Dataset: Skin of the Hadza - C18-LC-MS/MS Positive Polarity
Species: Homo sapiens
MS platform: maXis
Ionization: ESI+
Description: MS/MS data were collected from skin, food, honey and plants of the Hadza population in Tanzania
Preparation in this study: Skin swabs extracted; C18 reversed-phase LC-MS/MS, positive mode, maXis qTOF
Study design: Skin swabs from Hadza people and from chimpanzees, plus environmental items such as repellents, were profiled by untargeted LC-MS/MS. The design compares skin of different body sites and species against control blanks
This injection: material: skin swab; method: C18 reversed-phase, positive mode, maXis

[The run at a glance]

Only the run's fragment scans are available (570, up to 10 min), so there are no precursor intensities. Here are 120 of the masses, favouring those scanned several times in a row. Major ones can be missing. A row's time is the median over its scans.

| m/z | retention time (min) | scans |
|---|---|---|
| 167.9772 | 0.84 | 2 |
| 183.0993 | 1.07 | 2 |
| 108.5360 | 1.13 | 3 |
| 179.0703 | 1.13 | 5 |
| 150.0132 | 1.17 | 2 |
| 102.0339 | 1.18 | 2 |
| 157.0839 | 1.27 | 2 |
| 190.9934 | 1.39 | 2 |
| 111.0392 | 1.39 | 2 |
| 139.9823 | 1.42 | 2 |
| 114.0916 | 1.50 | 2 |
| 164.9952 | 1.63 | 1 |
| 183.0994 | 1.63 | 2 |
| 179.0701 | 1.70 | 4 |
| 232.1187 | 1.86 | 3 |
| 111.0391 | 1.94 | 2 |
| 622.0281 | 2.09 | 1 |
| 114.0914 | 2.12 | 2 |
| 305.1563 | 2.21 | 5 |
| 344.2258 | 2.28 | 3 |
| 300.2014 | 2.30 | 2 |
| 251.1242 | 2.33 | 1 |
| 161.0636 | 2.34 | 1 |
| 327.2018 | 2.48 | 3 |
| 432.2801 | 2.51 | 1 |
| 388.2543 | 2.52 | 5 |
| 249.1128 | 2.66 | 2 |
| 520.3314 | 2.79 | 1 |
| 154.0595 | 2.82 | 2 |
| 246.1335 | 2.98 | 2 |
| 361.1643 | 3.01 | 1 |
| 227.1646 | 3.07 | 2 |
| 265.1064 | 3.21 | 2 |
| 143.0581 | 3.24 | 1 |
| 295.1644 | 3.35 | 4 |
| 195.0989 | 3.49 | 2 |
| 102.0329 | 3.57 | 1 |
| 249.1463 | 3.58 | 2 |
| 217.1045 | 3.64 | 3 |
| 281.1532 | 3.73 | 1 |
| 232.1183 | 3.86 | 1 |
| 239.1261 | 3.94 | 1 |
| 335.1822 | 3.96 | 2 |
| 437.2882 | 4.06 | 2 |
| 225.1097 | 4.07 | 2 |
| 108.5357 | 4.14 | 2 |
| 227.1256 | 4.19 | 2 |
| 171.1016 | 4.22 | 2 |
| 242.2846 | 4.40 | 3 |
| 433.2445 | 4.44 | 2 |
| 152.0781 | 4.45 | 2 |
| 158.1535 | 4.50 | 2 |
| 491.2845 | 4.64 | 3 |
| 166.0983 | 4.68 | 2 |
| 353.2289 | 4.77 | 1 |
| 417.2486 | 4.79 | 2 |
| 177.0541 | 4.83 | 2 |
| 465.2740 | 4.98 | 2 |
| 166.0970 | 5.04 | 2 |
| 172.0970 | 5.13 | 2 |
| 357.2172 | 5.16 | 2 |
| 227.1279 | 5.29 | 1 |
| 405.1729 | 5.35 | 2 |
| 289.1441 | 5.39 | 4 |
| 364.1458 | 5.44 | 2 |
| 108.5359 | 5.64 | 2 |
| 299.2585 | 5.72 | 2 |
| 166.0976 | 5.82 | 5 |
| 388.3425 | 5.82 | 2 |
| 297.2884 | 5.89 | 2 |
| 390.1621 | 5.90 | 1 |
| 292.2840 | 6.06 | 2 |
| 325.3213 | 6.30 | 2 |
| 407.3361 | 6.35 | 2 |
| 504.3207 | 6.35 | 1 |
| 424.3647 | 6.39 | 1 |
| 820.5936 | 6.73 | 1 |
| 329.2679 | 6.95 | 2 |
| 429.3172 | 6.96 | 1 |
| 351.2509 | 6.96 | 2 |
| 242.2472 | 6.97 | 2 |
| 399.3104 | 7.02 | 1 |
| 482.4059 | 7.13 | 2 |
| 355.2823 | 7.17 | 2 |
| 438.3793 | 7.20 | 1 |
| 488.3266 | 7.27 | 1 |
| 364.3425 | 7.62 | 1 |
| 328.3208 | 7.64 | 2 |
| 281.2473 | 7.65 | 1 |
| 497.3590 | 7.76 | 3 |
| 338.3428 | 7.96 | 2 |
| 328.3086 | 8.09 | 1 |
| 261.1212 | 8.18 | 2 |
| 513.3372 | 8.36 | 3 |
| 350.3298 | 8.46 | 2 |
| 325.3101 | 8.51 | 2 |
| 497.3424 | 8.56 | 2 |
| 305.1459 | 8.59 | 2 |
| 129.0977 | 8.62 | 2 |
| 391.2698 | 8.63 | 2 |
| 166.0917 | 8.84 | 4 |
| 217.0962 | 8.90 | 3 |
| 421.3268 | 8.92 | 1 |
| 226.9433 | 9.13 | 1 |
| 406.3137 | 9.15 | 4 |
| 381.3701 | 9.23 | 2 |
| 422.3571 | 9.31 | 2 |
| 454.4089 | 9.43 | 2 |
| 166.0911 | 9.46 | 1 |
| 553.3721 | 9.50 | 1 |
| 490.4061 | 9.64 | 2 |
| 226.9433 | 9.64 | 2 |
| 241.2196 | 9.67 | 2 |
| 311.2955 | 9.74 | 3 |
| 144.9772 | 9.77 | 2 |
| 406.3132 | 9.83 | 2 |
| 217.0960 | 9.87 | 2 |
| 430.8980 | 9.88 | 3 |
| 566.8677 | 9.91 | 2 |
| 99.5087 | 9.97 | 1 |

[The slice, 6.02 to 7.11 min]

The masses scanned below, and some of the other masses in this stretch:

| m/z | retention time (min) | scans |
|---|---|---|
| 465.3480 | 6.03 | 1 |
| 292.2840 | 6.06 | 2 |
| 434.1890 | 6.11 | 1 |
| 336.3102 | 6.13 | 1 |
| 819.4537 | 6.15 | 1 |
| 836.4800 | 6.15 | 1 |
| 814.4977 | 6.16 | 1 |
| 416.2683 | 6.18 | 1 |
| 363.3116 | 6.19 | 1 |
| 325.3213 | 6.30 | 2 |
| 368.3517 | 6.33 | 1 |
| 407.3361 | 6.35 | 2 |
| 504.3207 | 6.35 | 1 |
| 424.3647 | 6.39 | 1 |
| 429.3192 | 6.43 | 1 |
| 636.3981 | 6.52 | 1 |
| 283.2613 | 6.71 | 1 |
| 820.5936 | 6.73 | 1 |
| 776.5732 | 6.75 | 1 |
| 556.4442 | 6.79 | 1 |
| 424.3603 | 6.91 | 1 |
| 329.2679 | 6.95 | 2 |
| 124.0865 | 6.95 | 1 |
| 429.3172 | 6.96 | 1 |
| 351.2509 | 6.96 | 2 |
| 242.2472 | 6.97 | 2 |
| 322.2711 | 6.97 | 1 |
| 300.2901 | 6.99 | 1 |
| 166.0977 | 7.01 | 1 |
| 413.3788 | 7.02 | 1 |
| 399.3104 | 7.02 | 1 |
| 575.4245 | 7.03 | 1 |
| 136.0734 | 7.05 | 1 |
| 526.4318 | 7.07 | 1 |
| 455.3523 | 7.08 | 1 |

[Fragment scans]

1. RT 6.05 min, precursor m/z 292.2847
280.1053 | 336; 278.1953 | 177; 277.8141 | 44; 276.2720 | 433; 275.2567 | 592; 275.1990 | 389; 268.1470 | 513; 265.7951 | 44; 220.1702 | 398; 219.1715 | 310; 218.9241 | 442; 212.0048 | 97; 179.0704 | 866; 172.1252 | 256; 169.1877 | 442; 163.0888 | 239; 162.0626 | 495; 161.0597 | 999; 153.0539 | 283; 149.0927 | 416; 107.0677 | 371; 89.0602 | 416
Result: Precursor loses NH3 to 275.2567. By mass alone: 89.0602 C4H9O2+. Often a marker: 89.0602 (polyethylene glycol unit); isomers are possible. Formula: undetermined. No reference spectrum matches.

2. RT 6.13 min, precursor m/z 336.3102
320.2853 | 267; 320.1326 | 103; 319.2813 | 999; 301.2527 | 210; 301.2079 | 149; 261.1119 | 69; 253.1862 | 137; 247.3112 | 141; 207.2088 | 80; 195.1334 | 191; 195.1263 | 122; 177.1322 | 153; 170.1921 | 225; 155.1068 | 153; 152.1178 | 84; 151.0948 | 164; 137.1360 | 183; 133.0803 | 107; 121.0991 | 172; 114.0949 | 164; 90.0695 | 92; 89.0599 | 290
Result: By mass alone: 89.0599 C4H9O2+. Often a marker: 89.0599 (polyethylene glycol unit); isomers are possible. Formula: undetermined. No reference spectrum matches.

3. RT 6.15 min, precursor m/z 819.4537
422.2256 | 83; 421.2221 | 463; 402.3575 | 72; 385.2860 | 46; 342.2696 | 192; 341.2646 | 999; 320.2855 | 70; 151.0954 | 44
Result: Ion formula probably C36H76NaO14S2+.
Peak assignments: m/z 341.2646 C18H38NaO4+

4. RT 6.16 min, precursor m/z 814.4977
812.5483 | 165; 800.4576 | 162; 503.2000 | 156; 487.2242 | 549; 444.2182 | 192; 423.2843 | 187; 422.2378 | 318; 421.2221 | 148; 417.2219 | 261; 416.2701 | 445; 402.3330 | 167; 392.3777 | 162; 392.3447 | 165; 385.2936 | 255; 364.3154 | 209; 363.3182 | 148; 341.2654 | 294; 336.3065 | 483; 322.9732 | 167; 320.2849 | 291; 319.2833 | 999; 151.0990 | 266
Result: Ion formula probably C36H80NO14S2+. Another ion of the same compound would help confirm this.
Peak assignments: m/z 416.2701 C22H42NO2S2+; m/z 319.2833 C18H39O4+

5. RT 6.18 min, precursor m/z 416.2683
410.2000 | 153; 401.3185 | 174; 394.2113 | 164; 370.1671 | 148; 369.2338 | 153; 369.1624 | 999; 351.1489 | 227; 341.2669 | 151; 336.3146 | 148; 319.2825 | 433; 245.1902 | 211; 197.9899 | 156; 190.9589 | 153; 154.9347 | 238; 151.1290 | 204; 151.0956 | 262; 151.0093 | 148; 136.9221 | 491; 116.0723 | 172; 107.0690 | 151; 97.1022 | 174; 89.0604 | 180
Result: By mass alone: 116.0723 C5H10NO2+, 97.1022 C7H13+, 89.0604 C4H9O2+. Often a marker: 89.0604 (polyethylene glycol unit); isomers are possible. Formula: undetermined. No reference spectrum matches.

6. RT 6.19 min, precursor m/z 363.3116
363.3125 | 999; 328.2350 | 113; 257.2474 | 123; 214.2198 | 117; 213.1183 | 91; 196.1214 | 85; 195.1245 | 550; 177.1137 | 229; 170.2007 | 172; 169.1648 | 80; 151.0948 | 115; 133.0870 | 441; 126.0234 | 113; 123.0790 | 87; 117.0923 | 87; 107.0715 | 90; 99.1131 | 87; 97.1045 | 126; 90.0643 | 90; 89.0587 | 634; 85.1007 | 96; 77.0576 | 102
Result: Tentatively 3,6,9,12-Tetraoxatetracosan-1-ol, CCCCCCCCCCCCOCCOCCOCCOCCO or a related isomer (C20H42O5, [M+H]+).

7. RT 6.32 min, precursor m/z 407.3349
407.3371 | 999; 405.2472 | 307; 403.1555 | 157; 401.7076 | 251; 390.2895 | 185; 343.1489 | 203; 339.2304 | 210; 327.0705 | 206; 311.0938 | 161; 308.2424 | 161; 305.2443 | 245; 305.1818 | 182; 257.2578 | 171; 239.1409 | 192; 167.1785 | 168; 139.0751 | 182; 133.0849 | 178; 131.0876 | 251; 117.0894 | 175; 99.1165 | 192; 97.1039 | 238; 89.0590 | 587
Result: Ion formula probably C22H47O6+. This scan alone may not settle the call. Much of the strong signal is not assigned to this ion.

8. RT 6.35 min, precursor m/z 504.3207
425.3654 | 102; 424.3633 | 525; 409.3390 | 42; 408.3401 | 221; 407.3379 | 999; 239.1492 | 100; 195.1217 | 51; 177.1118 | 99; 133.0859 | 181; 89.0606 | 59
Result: Tentatively C12-alkyl-5-ethoxy-sulfate, CCCCCCCCCCCCOCCOCCOCCOCCOCCOS(=O)(=O)O or a related isomer (C22H46O9S, [M+NH4]+).
Peak assignments: m/z 407.3379 C22H47O6+ loss of H3NO3S; m/z 177.1118 C8H17O4+; m/z 133.0859 C6H13O3+; m/z 89.0606 C4H9O2+

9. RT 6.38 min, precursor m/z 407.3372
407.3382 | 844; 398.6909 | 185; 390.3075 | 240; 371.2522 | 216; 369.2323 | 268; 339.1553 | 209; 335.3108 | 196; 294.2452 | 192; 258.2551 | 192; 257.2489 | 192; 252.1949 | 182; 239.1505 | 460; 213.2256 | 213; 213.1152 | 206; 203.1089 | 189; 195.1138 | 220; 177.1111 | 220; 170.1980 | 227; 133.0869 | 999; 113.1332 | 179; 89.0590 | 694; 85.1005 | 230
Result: Tentatively Laureth-5, CCCCCCCCCCCCOCCOCCOCCOCCOCCO or a related isomer (C22H46O6, [M+H]+).

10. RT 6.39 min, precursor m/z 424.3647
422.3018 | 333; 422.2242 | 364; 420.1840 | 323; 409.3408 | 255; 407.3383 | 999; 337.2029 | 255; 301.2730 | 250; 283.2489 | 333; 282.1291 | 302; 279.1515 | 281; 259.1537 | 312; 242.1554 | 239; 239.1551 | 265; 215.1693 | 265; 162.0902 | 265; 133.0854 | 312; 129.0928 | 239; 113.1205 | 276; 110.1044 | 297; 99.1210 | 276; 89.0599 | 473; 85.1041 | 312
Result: Appears at about the same time as scan 9, and together they fit one molecule, C22H46O6, as [M+H]+ there and [M+NH4]+ here. So this ion is probably C22H50NO6+.

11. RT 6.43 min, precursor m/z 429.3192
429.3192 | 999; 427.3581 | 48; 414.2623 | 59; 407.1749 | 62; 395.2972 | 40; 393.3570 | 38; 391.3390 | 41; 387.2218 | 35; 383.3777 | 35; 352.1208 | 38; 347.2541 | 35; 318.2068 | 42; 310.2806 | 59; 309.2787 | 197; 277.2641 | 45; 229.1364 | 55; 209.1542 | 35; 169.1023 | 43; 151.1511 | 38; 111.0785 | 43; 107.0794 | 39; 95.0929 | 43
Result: Elutes with scan 9, and the two masses fit one molecule, C22H46O6, as [M+H]+ there and [M+Na]+ here. So this ion is probably C22H46NaO6+.

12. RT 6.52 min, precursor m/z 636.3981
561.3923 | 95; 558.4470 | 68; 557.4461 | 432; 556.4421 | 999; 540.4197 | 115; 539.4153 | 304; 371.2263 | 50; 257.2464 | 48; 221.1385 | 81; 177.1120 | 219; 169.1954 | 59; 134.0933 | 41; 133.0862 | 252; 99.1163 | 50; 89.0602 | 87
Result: Ion formula probably C28H62NO12S+.

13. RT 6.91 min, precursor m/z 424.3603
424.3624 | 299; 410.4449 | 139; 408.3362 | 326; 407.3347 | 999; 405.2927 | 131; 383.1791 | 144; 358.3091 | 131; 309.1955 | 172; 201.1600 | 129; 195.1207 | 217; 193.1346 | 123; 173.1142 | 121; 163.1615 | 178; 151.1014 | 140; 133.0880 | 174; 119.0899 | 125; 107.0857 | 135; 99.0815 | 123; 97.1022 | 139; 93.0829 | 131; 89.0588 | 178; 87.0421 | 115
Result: Ion formula probably C22H50NO6+. This scan alone may not settle the call.

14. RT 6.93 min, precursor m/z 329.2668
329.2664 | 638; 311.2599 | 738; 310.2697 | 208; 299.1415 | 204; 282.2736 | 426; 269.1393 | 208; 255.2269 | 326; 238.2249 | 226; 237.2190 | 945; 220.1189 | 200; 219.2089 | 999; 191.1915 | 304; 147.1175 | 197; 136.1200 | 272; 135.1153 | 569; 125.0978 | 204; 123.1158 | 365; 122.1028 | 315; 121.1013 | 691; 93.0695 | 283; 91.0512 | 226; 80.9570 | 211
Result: Ion formula probably C19H37O4+. This scan alone may not settle the call.

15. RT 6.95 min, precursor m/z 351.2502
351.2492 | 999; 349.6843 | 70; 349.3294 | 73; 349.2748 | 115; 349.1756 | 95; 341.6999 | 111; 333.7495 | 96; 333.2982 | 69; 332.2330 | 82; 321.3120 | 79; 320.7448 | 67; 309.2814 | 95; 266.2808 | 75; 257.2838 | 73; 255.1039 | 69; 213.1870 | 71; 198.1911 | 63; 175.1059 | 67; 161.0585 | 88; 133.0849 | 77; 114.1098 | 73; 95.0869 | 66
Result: Ion formula C19H36NaO4+; adduct and structure open. Another ion of the same compound would help confirm this.

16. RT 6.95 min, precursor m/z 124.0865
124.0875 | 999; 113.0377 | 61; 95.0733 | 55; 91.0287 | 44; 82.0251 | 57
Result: Ion formula probably C6H10N3+. This scan alone may not settle the call.

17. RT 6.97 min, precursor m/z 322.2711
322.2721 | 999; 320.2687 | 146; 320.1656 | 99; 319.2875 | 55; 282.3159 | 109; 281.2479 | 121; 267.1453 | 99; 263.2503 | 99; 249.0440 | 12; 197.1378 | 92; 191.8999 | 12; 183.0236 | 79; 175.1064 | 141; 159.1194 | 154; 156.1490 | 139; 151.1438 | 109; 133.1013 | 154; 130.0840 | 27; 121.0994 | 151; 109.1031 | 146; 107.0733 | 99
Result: Ion formula C18H37NNaO2+; adduct and structure open. Another ion of the same compound would help confirm this.

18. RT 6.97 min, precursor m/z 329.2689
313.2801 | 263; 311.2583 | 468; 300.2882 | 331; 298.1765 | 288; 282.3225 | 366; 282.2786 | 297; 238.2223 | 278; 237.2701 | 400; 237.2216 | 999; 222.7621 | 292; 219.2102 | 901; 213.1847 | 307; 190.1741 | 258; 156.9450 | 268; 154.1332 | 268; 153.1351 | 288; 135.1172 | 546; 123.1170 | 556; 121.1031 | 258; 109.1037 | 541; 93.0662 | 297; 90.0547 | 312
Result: Probably MG 16:1, C19H36O4, as [M+H]+. Much of the strong signal is not assigned to this ion.

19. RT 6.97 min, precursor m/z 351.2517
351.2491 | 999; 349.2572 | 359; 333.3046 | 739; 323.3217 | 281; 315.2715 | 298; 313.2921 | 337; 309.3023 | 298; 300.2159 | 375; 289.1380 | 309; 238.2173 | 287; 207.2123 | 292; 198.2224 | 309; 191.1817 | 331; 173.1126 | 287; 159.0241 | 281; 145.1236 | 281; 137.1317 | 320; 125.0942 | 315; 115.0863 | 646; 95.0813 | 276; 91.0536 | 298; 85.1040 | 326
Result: Elutes with scan 18, and the two masses fit one molecule, C19H36O4, as [M+H]+ there and [M+Na]+ here. That would make the ion C19H36NaO4+.

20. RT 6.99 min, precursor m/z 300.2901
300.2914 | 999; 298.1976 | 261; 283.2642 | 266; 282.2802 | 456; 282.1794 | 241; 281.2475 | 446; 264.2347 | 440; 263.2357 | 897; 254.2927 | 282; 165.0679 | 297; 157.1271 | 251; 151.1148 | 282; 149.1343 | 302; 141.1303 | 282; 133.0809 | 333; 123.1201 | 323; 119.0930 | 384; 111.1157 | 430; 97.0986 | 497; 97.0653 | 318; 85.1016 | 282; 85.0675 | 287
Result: Ion formula C18H38NO2+; adduct and structure open. Much of the strong signal is not assigned to this ion.

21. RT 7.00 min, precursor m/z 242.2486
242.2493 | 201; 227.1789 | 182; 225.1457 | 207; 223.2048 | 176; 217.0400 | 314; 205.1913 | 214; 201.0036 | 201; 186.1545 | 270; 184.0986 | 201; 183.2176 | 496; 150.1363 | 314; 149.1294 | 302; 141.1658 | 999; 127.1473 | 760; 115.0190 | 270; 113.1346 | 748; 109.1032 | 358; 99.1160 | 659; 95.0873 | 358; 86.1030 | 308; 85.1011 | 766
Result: Ion formula probably C15H32NO+. Much of the strong signal is not assigned to this ion.

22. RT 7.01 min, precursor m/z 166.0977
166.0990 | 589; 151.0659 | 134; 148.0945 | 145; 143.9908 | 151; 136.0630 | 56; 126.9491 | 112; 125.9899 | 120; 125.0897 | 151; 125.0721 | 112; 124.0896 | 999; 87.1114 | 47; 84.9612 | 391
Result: Ion formula probably C8H12N3O+. This scan alone may not settle the call.

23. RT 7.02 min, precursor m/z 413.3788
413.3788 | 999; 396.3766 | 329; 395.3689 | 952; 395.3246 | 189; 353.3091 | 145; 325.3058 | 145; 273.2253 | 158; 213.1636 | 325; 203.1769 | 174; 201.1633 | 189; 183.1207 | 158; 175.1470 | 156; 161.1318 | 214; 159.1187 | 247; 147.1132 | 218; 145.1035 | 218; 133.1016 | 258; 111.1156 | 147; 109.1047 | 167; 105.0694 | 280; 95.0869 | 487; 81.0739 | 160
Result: Ion formula C29H49O+; adduct and structure open.

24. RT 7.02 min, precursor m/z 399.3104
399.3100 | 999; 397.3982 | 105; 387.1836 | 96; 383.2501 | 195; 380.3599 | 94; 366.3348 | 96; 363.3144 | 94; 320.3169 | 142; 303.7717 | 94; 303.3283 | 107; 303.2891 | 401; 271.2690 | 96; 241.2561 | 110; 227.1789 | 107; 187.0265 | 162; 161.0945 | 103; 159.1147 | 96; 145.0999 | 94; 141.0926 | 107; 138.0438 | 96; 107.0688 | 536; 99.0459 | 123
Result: By mass alone: 141.0926 C8H13O2+. Formula: undetermined. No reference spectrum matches.

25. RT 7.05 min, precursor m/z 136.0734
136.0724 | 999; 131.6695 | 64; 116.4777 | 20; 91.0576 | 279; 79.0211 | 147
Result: Ion formula probably C6H11NNaO+. This scan alone may not settle the call.

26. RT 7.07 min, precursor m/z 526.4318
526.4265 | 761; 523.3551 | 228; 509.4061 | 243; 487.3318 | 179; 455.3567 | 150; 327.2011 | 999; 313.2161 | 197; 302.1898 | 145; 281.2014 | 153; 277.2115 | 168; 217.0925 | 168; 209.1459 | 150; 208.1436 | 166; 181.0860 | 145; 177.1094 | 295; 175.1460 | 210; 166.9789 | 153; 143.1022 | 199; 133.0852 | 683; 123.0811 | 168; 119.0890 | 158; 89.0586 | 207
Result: Precursor loses NH3 to 509.4061. By mass alone: 89.0586 C4H9O2+. Often a marker: 89.0586 (polyethylene glycol unit); isomers are possible. Formula: undetermined. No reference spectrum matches.

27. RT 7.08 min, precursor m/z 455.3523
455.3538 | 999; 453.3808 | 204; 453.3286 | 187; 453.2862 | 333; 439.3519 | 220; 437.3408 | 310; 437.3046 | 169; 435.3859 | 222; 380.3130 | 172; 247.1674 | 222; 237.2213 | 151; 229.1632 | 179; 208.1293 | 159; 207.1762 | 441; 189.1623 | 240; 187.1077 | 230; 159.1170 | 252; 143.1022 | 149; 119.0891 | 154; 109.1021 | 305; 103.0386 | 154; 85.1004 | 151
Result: Ion formula C30H47O3+; adduct and structure open.

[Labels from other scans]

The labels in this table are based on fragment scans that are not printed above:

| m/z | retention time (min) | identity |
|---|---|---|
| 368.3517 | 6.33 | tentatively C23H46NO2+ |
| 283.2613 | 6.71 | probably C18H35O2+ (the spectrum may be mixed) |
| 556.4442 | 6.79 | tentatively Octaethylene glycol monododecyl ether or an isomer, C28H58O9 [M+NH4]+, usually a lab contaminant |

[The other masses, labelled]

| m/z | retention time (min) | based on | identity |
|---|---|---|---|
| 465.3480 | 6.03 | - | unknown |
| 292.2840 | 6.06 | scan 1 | unknown |
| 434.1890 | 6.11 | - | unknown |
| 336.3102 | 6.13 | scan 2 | unknown |
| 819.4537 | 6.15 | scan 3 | tentatively C36H76NaO14S2+ |
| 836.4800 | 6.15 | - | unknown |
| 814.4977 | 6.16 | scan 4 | tentatively C36H80NO14S2+ |
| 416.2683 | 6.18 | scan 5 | unknown |
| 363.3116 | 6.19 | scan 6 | tentatively 3,6,9,12-Tetraoxatetracosan-1-ol or an isomer, C20H42O5 [M+H]+, usually a lab contaminant |
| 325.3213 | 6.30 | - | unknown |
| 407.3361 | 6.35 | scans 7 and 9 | tentatively Laureth-5 or an isomer, C22H46O6 [M+H]+, usually a lab contaminant |
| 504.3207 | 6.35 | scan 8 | tentatively C12-alkyl-5-ethoxy-sulfate or an isomer, C22H46O9S [M+NH4]+, usually a lab contaminant |
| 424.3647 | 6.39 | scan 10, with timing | probably [M+NH4]+ of the molecule that gives 407.3361 (tentatively Laureth-5 or an isomer), usually a lab contaminant |
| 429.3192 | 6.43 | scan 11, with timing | probably [M+Na]+ of the molecule that gives 407.3361 (tentatively Laureth-5 or an isomer), usually a lab contaminant |
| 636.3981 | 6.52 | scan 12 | tentatively C28H62NO12S+ |
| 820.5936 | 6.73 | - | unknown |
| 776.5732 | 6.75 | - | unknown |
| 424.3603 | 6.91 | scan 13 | tentatively C22H50NO6+ |
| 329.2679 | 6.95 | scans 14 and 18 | likely MG 16:1, C19H36O4 [M+H]+ (the spectrum may be mixed) |
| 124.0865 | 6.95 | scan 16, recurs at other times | tentatively C6H10N3+ (perhaps background, or a peak's tail) |
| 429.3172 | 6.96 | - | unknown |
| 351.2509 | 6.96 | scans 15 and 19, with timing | probably [M+Na]+ of the molecule that gives 329.2679 (likely MG 16:1) |
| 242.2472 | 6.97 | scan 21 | tentatively C15H32NO+ (the spectrum may be mixed) |
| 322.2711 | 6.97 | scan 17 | probably C18H37NNaO2+ |
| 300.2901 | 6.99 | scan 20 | probably C18H38NO2+ (the spectrum may be mixed) |
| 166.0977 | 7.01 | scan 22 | tentatively C8H12N3O+ |
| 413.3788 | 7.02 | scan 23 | probably C29H49O+ |
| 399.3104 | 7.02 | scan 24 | unknown |
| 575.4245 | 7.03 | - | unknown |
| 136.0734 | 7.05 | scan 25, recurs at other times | tentatively C6H11NNaO+ (perhaps background, or a peak's tail) |
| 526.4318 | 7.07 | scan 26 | unknown |
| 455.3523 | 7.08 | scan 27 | probably C30H47O3+ |

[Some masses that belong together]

- At 6.35 min, 3 masses probably come from one molecule, tentatively Laureth-5 or an isomer (C22H46O6), usually a lab contaminant: 407.3361 [M+H]+, 429.3192 [M+Na]+ and 424.3647 [M+NH4]+.
- At 6.95 min, 2 masses probably come from one molecule, likely MG 16:1 (C19H36O4): 329.2679 [M+H]+ and 351.2509 [M+Na]+.